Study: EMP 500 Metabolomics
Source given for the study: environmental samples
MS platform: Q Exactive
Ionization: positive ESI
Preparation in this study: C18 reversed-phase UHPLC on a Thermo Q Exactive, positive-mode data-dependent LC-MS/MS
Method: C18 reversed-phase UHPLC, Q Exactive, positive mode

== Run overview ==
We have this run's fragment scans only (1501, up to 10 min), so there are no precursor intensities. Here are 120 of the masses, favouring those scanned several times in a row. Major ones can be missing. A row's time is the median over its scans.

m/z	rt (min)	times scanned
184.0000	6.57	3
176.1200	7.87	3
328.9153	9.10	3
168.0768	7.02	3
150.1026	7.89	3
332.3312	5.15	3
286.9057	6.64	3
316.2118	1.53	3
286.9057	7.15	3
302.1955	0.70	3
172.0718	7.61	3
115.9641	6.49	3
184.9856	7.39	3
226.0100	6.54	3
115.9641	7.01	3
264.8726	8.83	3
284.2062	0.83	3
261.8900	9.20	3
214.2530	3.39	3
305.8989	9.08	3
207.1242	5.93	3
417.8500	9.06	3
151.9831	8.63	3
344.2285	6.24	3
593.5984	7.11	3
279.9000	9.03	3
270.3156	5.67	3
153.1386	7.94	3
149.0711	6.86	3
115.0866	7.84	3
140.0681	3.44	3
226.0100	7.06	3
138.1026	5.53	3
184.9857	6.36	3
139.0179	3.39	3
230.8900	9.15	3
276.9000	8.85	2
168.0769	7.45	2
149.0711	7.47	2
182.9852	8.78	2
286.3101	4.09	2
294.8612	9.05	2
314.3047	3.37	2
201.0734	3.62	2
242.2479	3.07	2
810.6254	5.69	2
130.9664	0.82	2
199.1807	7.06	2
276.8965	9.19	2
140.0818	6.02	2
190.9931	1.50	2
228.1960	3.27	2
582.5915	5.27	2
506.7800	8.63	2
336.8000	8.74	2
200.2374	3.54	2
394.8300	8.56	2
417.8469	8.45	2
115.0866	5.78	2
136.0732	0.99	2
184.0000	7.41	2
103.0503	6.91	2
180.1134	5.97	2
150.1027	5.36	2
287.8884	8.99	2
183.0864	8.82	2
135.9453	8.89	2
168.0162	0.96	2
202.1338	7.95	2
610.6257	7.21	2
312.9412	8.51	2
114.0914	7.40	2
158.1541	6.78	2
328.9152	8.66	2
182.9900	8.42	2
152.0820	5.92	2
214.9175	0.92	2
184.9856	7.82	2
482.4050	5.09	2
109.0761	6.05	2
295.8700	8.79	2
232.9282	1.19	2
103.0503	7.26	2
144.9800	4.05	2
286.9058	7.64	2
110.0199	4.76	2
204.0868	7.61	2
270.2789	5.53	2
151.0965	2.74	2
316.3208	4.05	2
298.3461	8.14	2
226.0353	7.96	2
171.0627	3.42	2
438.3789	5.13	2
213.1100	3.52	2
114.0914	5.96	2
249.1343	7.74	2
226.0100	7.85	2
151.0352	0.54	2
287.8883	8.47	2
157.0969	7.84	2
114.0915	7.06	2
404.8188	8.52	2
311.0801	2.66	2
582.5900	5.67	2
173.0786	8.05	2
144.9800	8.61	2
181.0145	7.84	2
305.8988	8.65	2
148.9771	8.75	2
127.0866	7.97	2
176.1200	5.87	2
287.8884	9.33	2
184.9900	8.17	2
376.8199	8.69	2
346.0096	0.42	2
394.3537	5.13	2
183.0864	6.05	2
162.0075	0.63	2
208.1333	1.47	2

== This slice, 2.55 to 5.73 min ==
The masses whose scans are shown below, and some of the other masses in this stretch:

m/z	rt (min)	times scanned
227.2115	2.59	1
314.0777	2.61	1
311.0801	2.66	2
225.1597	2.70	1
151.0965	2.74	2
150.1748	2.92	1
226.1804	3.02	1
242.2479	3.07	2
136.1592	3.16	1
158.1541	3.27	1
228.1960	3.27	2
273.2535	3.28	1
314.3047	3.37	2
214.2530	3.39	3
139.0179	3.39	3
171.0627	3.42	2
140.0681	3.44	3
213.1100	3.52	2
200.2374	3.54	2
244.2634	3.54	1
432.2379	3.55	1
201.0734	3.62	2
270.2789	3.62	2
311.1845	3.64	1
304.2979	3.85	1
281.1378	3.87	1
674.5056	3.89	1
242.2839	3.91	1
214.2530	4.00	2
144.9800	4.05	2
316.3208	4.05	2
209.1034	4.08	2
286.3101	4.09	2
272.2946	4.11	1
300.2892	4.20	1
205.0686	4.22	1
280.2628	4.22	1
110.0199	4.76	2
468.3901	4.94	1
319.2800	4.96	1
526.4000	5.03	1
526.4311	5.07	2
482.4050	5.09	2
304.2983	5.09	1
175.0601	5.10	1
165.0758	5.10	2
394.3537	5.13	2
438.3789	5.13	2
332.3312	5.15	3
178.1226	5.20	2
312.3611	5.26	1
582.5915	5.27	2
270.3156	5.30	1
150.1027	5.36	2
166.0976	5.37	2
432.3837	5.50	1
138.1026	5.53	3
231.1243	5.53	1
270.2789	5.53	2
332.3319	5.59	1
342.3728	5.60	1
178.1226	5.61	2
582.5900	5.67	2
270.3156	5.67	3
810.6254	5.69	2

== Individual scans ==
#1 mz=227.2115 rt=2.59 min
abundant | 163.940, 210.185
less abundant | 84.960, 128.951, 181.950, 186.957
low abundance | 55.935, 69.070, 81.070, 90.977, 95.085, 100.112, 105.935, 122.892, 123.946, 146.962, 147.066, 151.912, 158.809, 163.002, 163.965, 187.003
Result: The ion is C13H27N2O+. Some main peaks are unassigned, so the spectrum may be mixed.

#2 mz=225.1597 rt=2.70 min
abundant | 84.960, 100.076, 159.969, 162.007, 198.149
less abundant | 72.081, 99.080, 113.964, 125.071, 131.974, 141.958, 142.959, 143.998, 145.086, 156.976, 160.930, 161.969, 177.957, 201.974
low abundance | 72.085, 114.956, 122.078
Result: Neutral losses: HCN to 198.149. Fragments with one fitting formula: 125.071 C6H9N2O+, 100.076 C5H10NO+, 99.080 C6H11O+, 72.081 C4H10N+.

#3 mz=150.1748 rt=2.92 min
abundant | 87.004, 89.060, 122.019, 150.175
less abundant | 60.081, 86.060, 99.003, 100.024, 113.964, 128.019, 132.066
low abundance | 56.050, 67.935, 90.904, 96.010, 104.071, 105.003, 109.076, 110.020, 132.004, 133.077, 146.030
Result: Unknown.

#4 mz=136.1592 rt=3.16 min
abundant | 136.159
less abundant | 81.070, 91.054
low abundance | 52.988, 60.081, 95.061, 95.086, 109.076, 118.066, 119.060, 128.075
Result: No confident match or formula.

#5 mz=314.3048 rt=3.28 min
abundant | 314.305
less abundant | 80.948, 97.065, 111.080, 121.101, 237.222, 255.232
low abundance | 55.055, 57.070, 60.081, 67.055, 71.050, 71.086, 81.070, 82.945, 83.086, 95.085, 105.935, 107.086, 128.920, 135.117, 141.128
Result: The ion is C19H40NO2+. Estimated probability 0.92.
Annotated peaks: 55.055 = C4H7+ | 57.070 = C4H9+ | 60.081 = C3H10N+ | 67.055 = C5H7+ | 71.050 = C4H7O+ | 71.086 = C5H11+ | 81.070 = C6H9+ | 83.086 = C6H11+ | 95.085 = C7H11+ | 97.065 = C6H9O+ | 107.086 = C8H11+ | 111.080 = C7H11O+ | 121.101 = C9H13+ | 135.117 = C10H15+ | 141.128 = C9H17O+ | 237.222 = C16H29O+ | 255.232 = C16H31O2+ (C3H9N lost) | 314.305 = precursor

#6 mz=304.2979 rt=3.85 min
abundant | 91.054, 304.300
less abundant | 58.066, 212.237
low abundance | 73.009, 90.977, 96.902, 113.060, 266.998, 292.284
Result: Fragments with one fitting formula: 91.054 C7H7+, 58.066 C3H8N+.

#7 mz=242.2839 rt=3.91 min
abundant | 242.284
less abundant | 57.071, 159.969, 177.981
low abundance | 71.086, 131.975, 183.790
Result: The ion is C16H36N+.

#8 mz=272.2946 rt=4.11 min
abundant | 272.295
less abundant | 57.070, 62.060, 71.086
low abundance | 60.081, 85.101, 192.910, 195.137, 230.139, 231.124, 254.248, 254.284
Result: Likely formula C17H37NO ([M+H]+, ion C17H38NO+). Estimated probability 0.98.
Possible structures for C17H37NO [M+H]+ (probability): CCCCCCCCCCCCCC(C)NCCO (in silico) (0.12) | 2-pentadecoxyethanamine, CCCCCCCCCCCCCCCOCCN (0.10) | none of these (0.78)
Annotated peaks: 57.070 = C4H9+ | 62.060 = C2H8NO+ | 71.086 = C5H11+ | 85.101 = C6H13+ | 254.284 = C17H36N+ (H2O lost) | 272.295 = precursor

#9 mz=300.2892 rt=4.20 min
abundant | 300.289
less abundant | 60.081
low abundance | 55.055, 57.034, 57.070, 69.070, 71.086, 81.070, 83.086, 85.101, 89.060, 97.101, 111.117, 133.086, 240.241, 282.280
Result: The ion is C18H38NO2+. Estimated probability 0.98.
Annotated peaks: 55.055 = C4H7+ | 57.034 = C3H5O+ | 57.070 = C4H9+ | 60.081 = C3H10N+ | 69.070 = C5H9+ | 71.086 = C5H11+ | 81.070 = C6H9+ | 83.086 = C6H11+ | 85.101 = C6H13+ | 97.101 = C7H13+ | 111.117 = C8H15+ | 282.280 = C18H36NO+ (H2O lost) | 300.289 = precursor

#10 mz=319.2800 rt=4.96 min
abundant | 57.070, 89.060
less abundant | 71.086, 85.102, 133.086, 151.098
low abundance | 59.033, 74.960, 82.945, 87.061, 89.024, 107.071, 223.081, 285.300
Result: Fragments with one fitting formula: 107.071 C4H11O3+, 89.060 C4H9O2+, 89.024 C3H5O3+, 85.102 C6H13+, 71.086 C5H11+, 57.070 C4H9+.

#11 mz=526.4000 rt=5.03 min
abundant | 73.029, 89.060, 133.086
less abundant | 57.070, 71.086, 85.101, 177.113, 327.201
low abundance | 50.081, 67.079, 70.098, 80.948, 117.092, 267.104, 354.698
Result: Fragments with one fitting formula: 133.086 C6H13O3+, 89.060 C4H9O2+, 85.101 C6H13+, 73.029 C3H5O2+, 71.086 C5H11+, 57.070 C4H9+.

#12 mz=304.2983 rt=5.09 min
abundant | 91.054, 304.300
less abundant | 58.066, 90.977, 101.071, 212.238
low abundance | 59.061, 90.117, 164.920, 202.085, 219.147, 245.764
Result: Likely Benzododecinium, CCCCCCCCCCCC[N+](C)(C)Cc1ccccc1 or a close isomer (C21H38N, [M]+). Estimated probability 0.72. Class: Benzene and substituted derivatives.
Annotated peaks: 58.066 = C3H8N+ | 91.054 = C7H7+ | 212.238 = C14H30N+ (C7H8 lost) | 304.300 = precursor

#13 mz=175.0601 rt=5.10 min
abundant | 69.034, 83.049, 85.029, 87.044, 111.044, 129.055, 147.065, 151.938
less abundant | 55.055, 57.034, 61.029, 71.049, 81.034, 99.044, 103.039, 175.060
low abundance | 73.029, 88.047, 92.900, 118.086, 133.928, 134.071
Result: The ion is C7H11O5+. Estimated probability 1.00.
Annotated peaks: 55.055 = C4H7+ | 57.034 = C3H5O+ | 61.029 = C2H5O2+ | 69.034 = C4H5O+ | 71.049 = C4H7O+ | 73.029 = C3H5O2+ | 81.034 = C5H5O+ (C2H6O4 lost) | 83.049 = C5H7O+ (C2H4O4 lost) | 85.029 = C4H5O2+ (C3H6O3 lost) | 87.044 = C4H7O2+ (C3H4O3 lost) | 99.044 = C5H7O2+ (C2H4O3 lost) | 103.039 = C4H7O3+ (C3H4O2 lost) | 111.044 = C6H7O2+ (CH2O2 + H2O lost) | 129.055 = C6H9O3+ (CH2O2 lost) | 147.065 = C6H11O4+ (CO lost) | 175.060 = precursor

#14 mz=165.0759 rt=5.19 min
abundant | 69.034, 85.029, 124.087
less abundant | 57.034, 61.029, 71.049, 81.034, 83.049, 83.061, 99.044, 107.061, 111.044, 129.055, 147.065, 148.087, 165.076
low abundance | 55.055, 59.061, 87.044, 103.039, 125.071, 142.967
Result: Likely formula C6H12O5 ([M+H]+, ion C6H13O5+). Estimated probability 0.91. Class: Organooxygen compounds.
Possible structures (probability): 1,5-anhydro-glucitol, OCC1OCC(O)C(O)C1O as [M+H]+ (0.06) | 2-[(1R)-1,2-dihydroxyethyl]oxolane-3,4-diol, OCC(O)C1OCC(O)C1O as [M+H]+ (0.05) | Mannitol, OCC(O)C(O)C(O)C(O)CO as [M+H-H2O]+ (0.04) | Arabino-2-deoxyhexose, OCC1OC(O)CC(O)C1O as [M+H]+ (0.04) | none of these (0.81)
Annotated peaks: 55.055 = C4H7+ | 57.034 = C3H5O+ | 61.029 = C2H5O2+ | 69.034 = C4H5O+ | 71.049 = C4H7O+ (C2H6O4 lost) | 81.034 = C5H5O+ | 83.049 = C5H7O+ | 85.029 = C4H5O2+ | 87.044 = C4H7O2+ (C2H6O3 lost) | 99.044 = C5H7O2+ | 103.039 = C4H7O3+ (C2H6O2 lost) | 111.044 = C6H7O2+ (3 H2O lost) | 129.055 = C6H9O3+ (2 H2O lost) | 147.065 = C6H11O4+ (H2O lost) | 165.076 = precursor

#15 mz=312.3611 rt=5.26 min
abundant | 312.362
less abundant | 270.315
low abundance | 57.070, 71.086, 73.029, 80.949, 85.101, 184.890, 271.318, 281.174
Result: The ion is C21H46N+. Estimated probability 0.99. Class: Organonitrogen compounds.
Annotated peaks: 57.070 = C4H9+ | 71.086 = C5H11+ | 85.101 = C6H13+ | 270.315 = C18H40N+ (C3H6 lost) | 312.362 = precursor

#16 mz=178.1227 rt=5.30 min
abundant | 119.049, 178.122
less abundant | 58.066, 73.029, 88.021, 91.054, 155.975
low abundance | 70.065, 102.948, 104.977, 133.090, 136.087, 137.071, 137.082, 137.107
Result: The ion is C11H16NO+. Estimated probability 1.00.
Possible structures for C11H16NO [M]+ (probability): trimethyl(phenacyl)azanium, C[N+](C)(C)CC(=O)c1ccccc1 (0.40) | (2-formylphenyl)methyl-trimethylazanium, C[N+](C)(C)Cc1ccccc1C=O (0.14) | (3-formylphenyl)methyl-trimethylazanium, C[N+](C)(C)Cc1cccc(C=O)c1 (0.10) | (4-formylphenyl)methyl-trimethylazanium, C[N+](C)(C)Cc1ccc(C=O)cc1 (0.03) | none of these (0.33)
Annotated peaks: 58.066 = C3H8N+ | 70.065 = C4H8N+ | 91.054 = C7H7+ (C4H9NO lost) | 119.049 = C8H7O+ (C3H9N lost) | 178.122 = precursor

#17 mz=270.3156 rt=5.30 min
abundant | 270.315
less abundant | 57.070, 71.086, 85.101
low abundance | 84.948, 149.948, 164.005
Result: The ion is C18H40N+. Estimated probability 1.00. Class: Organonitrogen compounds.
Annotated peaks: 57.070 = C4H9+ | 71.086 = C5H11+ | 85.101 = C6H13+ | 270.315 = precursor

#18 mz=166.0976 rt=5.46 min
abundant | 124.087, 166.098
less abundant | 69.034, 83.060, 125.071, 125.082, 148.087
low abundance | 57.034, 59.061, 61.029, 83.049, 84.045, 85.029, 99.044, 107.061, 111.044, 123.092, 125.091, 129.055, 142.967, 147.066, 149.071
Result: Likely formula C8H11N3O ([M+H]+, ion C8H12N3O+). Estimated probability 0.86.
Possible structures for C8H11N3O [M+H]+ (probability): N-(2,5-dimethylpyrimidin-4-yl)acetamide, CC(=O)Nc1nc(C)ncc1C (in silico) (0.09) | CC(=O)Nc1cnc(C)nc1C (in silico) (0.04) | CC(=O)Nc1nc(C)cnc1C (in silico) (0.04) | none of these (0.83)
Annotated peaks: 69.034 = C4H5O+ (C4H7N3 lost) | 83.049 = C5H7O+ (C3H5N3 lost) | 83.060 = C4H7N2+ (C4H5NO lost) | 84.045 = C4H6NO+ (C4H6N2 lost) | 124.087 = C6H10N3+ (C2H2O lost) | 125.071 = C6H9N2O+ (C2H3N lost) | 148.087 = C8H10N3+ (H2O lost) | 149.071 = C8H9N2O+ (NH3 lost) | 166.098 = precursor

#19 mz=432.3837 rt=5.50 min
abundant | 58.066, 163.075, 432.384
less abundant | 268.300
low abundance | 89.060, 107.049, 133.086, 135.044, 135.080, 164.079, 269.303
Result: Tentative composition C28H50NO2+. Estimated probability 0.62.
Possible structures for C28H50NO2 [M]+ (probability): CCCCCCCCCCCCCCCC[N+](C)(C)Cc1ccc(C(=O)OCC)cc1 (in silico) (0.10) | none of these (0.90)
Annotated peaks: 58.066 = C3H8N+ | 135.044 = C8H7O2+ | 163.075 = C10H11O2+ | 268.300 = C18H38N+ | 432.384 = precursor

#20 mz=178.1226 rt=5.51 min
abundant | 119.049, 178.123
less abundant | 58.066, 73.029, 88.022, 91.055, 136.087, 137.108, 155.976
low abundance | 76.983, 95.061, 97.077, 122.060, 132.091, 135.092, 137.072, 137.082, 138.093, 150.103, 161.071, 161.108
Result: The ion is C11H16NO+. Estimated probability 1.00.
Possible structures for C11H16NO [M]+ (probability): trimethyl(phenacyl)azanium, C[N+](C)(C)CC(=O)c1ccccc1 (0.40) | (2-formylphenyl)methyl-trimethylazanium, C[N+](C)(C)Cc1ccccc1C=O (0.14) | (3-formylphenyl)methyl-trimethylazanium, C[N+](C)(C)Cc1cccc(C=O)c1 (0.10) | (4-formylphenyl)methyl-trimethylazanium, C[N+](C)(C)Cc1ccc(C=O)cc1 (0.03) | none of these (0.33)
Annotated peaks: 58.066 = C3H8N+ | 91.055 = C7H7+ (C4H9NO lost) | 119.049 = C8H7O+ (C3H9N lost) | 122.060 = C7H8NO+ (C4H8 lost) | 178.123 = precursor

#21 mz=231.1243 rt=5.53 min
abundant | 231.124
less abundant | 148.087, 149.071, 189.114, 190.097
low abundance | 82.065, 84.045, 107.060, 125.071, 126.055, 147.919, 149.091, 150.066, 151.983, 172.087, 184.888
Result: The ion is C12H15N4O+. Estimated probability 1.00.
Annotated peaks: 82.065 = C5H8N+ | 84.045 = C4H6NO+ | 107.060 = C6H7N2+ | 125.071 = C6H9N2O+ | 148.087 = C8H10N3+ (C4H5NO lost) | 149.071 = C8H9N2O+ (C4H6N2 lost) | 150.066 = C7H8N3O+ (C5H7N lost) | 172.087 = C10H10N3+ (C2H5NO lost) | 189.114 = C10H13N4+ (C2H2O lost) | 190.097 = C10H12N3O+ (C2H3N lost) | 231.124 = precursor

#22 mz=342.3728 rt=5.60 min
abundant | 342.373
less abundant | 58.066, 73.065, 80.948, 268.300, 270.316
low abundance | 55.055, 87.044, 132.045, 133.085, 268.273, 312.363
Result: Likely formula C22H48NO ([M]+, ion C22H48NO+). Estimated probability 0.73.
Possible structures for C22H48NO [M]+ (probability): hexadecyl-(4-hydroxybutyl)-dimethylazanium, CCCCCCCCCCCCCCCC[N+](C)(C)CCCCO (0.10) | hexadecyl-(1-hydroxy-2-methylpropan-2-yl)-dimethylazanium, CCCCCCCCCCCCCCCC[N+](C)(C)C(C)(C)CO (0.05) | hexadecyl-(1-hydroxybutyl)-dimethylazanium, CCCCCCCCCCCCCCCC[N+](C)(C)C(O)CCC (0.04) | none of these (0.81)
Annotated peaks: 55.055 = C4H7+ | 58.066 = C3H8N+ | 73.065 = C4H9O+ | 268.300 = C18H38N+ (C4H10O lost) | 270.316 = C18H40N+ (C4H8O lost) | 312.363 = C21H46N+ (CH2O lost) | 342.373 = precursor

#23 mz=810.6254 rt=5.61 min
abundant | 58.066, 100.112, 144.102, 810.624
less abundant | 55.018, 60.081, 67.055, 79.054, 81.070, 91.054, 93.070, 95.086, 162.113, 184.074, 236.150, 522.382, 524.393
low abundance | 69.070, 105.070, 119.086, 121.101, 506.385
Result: DGTS 40:7, C50H83NO7, [M+H]+; DGTS or DGTA betaine lipid by its class-specific fragments. Only the total of carbons and double bonds is known.
Annotated peaks: 55.018 = C3H3O+ | 58.066 = C3H8N+ | 67.055 = C5H7+ | 69.070 = C5H9+ | 79.054 = C6H7+ | 81.070 = C6H9+ | 91.054 = C7H7+ | 93.070 = C7H9+ | 95.086 = C7H11+ | 100.112 = C6H14N+ | 105.070 = C8H9+ | 119.086 = C9H11+ | 121.101 = C9H13+ | 144.102 = C7H14NO2+ | 162.113 = C7H16NO3+ | 236.150 = C10H22NO5+ | 506.385 = C30H52NO5+ | 524.393 = C30H54NO6+ | 810.624 = precursor

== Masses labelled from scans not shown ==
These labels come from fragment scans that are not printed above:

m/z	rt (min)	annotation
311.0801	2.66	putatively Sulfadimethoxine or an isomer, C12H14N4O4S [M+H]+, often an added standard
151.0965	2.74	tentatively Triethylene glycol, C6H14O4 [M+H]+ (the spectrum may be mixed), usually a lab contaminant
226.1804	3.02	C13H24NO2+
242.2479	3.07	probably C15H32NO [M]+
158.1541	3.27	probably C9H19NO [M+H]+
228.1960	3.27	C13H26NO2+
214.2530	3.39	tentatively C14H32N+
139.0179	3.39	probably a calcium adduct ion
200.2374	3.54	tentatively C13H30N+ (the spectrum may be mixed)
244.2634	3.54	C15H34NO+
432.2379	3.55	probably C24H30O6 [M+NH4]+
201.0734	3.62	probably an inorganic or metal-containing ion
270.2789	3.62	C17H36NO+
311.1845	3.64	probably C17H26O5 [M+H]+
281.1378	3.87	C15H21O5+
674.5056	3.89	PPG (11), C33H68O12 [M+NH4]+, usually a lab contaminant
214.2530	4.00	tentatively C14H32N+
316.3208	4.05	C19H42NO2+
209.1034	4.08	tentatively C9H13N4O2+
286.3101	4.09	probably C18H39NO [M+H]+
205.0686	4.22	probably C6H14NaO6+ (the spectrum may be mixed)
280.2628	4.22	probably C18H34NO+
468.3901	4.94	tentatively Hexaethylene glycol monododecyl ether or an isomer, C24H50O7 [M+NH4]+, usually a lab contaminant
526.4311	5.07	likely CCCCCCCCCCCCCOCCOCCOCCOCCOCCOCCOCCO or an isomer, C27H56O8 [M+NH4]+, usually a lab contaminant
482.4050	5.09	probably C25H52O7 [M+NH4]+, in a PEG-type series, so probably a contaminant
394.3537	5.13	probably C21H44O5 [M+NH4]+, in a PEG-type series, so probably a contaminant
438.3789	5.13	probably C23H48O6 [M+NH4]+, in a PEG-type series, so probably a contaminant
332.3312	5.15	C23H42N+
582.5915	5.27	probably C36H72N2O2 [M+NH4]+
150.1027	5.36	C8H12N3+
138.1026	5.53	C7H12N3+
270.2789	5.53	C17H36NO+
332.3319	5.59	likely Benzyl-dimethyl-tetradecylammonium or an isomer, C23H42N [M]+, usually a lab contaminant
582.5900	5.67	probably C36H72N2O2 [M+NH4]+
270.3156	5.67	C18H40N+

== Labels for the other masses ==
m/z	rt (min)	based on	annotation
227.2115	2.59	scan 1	probably C13H27N2O+ (the spectrum may be mixed)
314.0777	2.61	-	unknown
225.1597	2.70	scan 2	unknown
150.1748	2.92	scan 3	unknown
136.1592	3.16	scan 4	unknown
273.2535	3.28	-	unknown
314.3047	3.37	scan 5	C19H40NO2+
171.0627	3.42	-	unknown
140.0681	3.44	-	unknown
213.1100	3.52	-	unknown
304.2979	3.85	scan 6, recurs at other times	unknown (perhaps background, or a peak's tail)
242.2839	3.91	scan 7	probably C16H36N+
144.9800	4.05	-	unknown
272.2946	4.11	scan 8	probably C17H37NO [M+H]+
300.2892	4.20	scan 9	C18H38NO2+
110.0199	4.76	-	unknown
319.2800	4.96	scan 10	unknown
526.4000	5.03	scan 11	unknown
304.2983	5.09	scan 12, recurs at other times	likely Benzododecinium or an isomer, C21H38N [M]+, usually a lab contaminant (perhaps background, or a peak's tail)
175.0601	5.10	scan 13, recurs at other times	C7H11O5+ (perhaps background, or a peak's tail)
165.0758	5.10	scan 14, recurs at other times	probably C6H12O5 [M+H]+ (perhaps background, or a peak's tail)
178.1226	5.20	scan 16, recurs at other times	C11H16NO+ (perhaps background, or a peak's tail)
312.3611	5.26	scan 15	C21H46N+
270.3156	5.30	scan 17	C18H40N+
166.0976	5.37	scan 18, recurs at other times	probably C8H11N3O [M+H]+ (perhaps background, or a peak's tail)
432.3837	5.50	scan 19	tentatively C28H50NO2+
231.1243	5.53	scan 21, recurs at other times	C12H15N4O+ (perhaps background, or a peak's tail)
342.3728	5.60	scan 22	probably C22H48NO [M]+
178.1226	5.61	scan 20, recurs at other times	C11H16NO+ (perhaps background, or a peak's tail)
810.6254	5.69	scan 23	DGTS 40:7, C50H83NO7 [M+H]+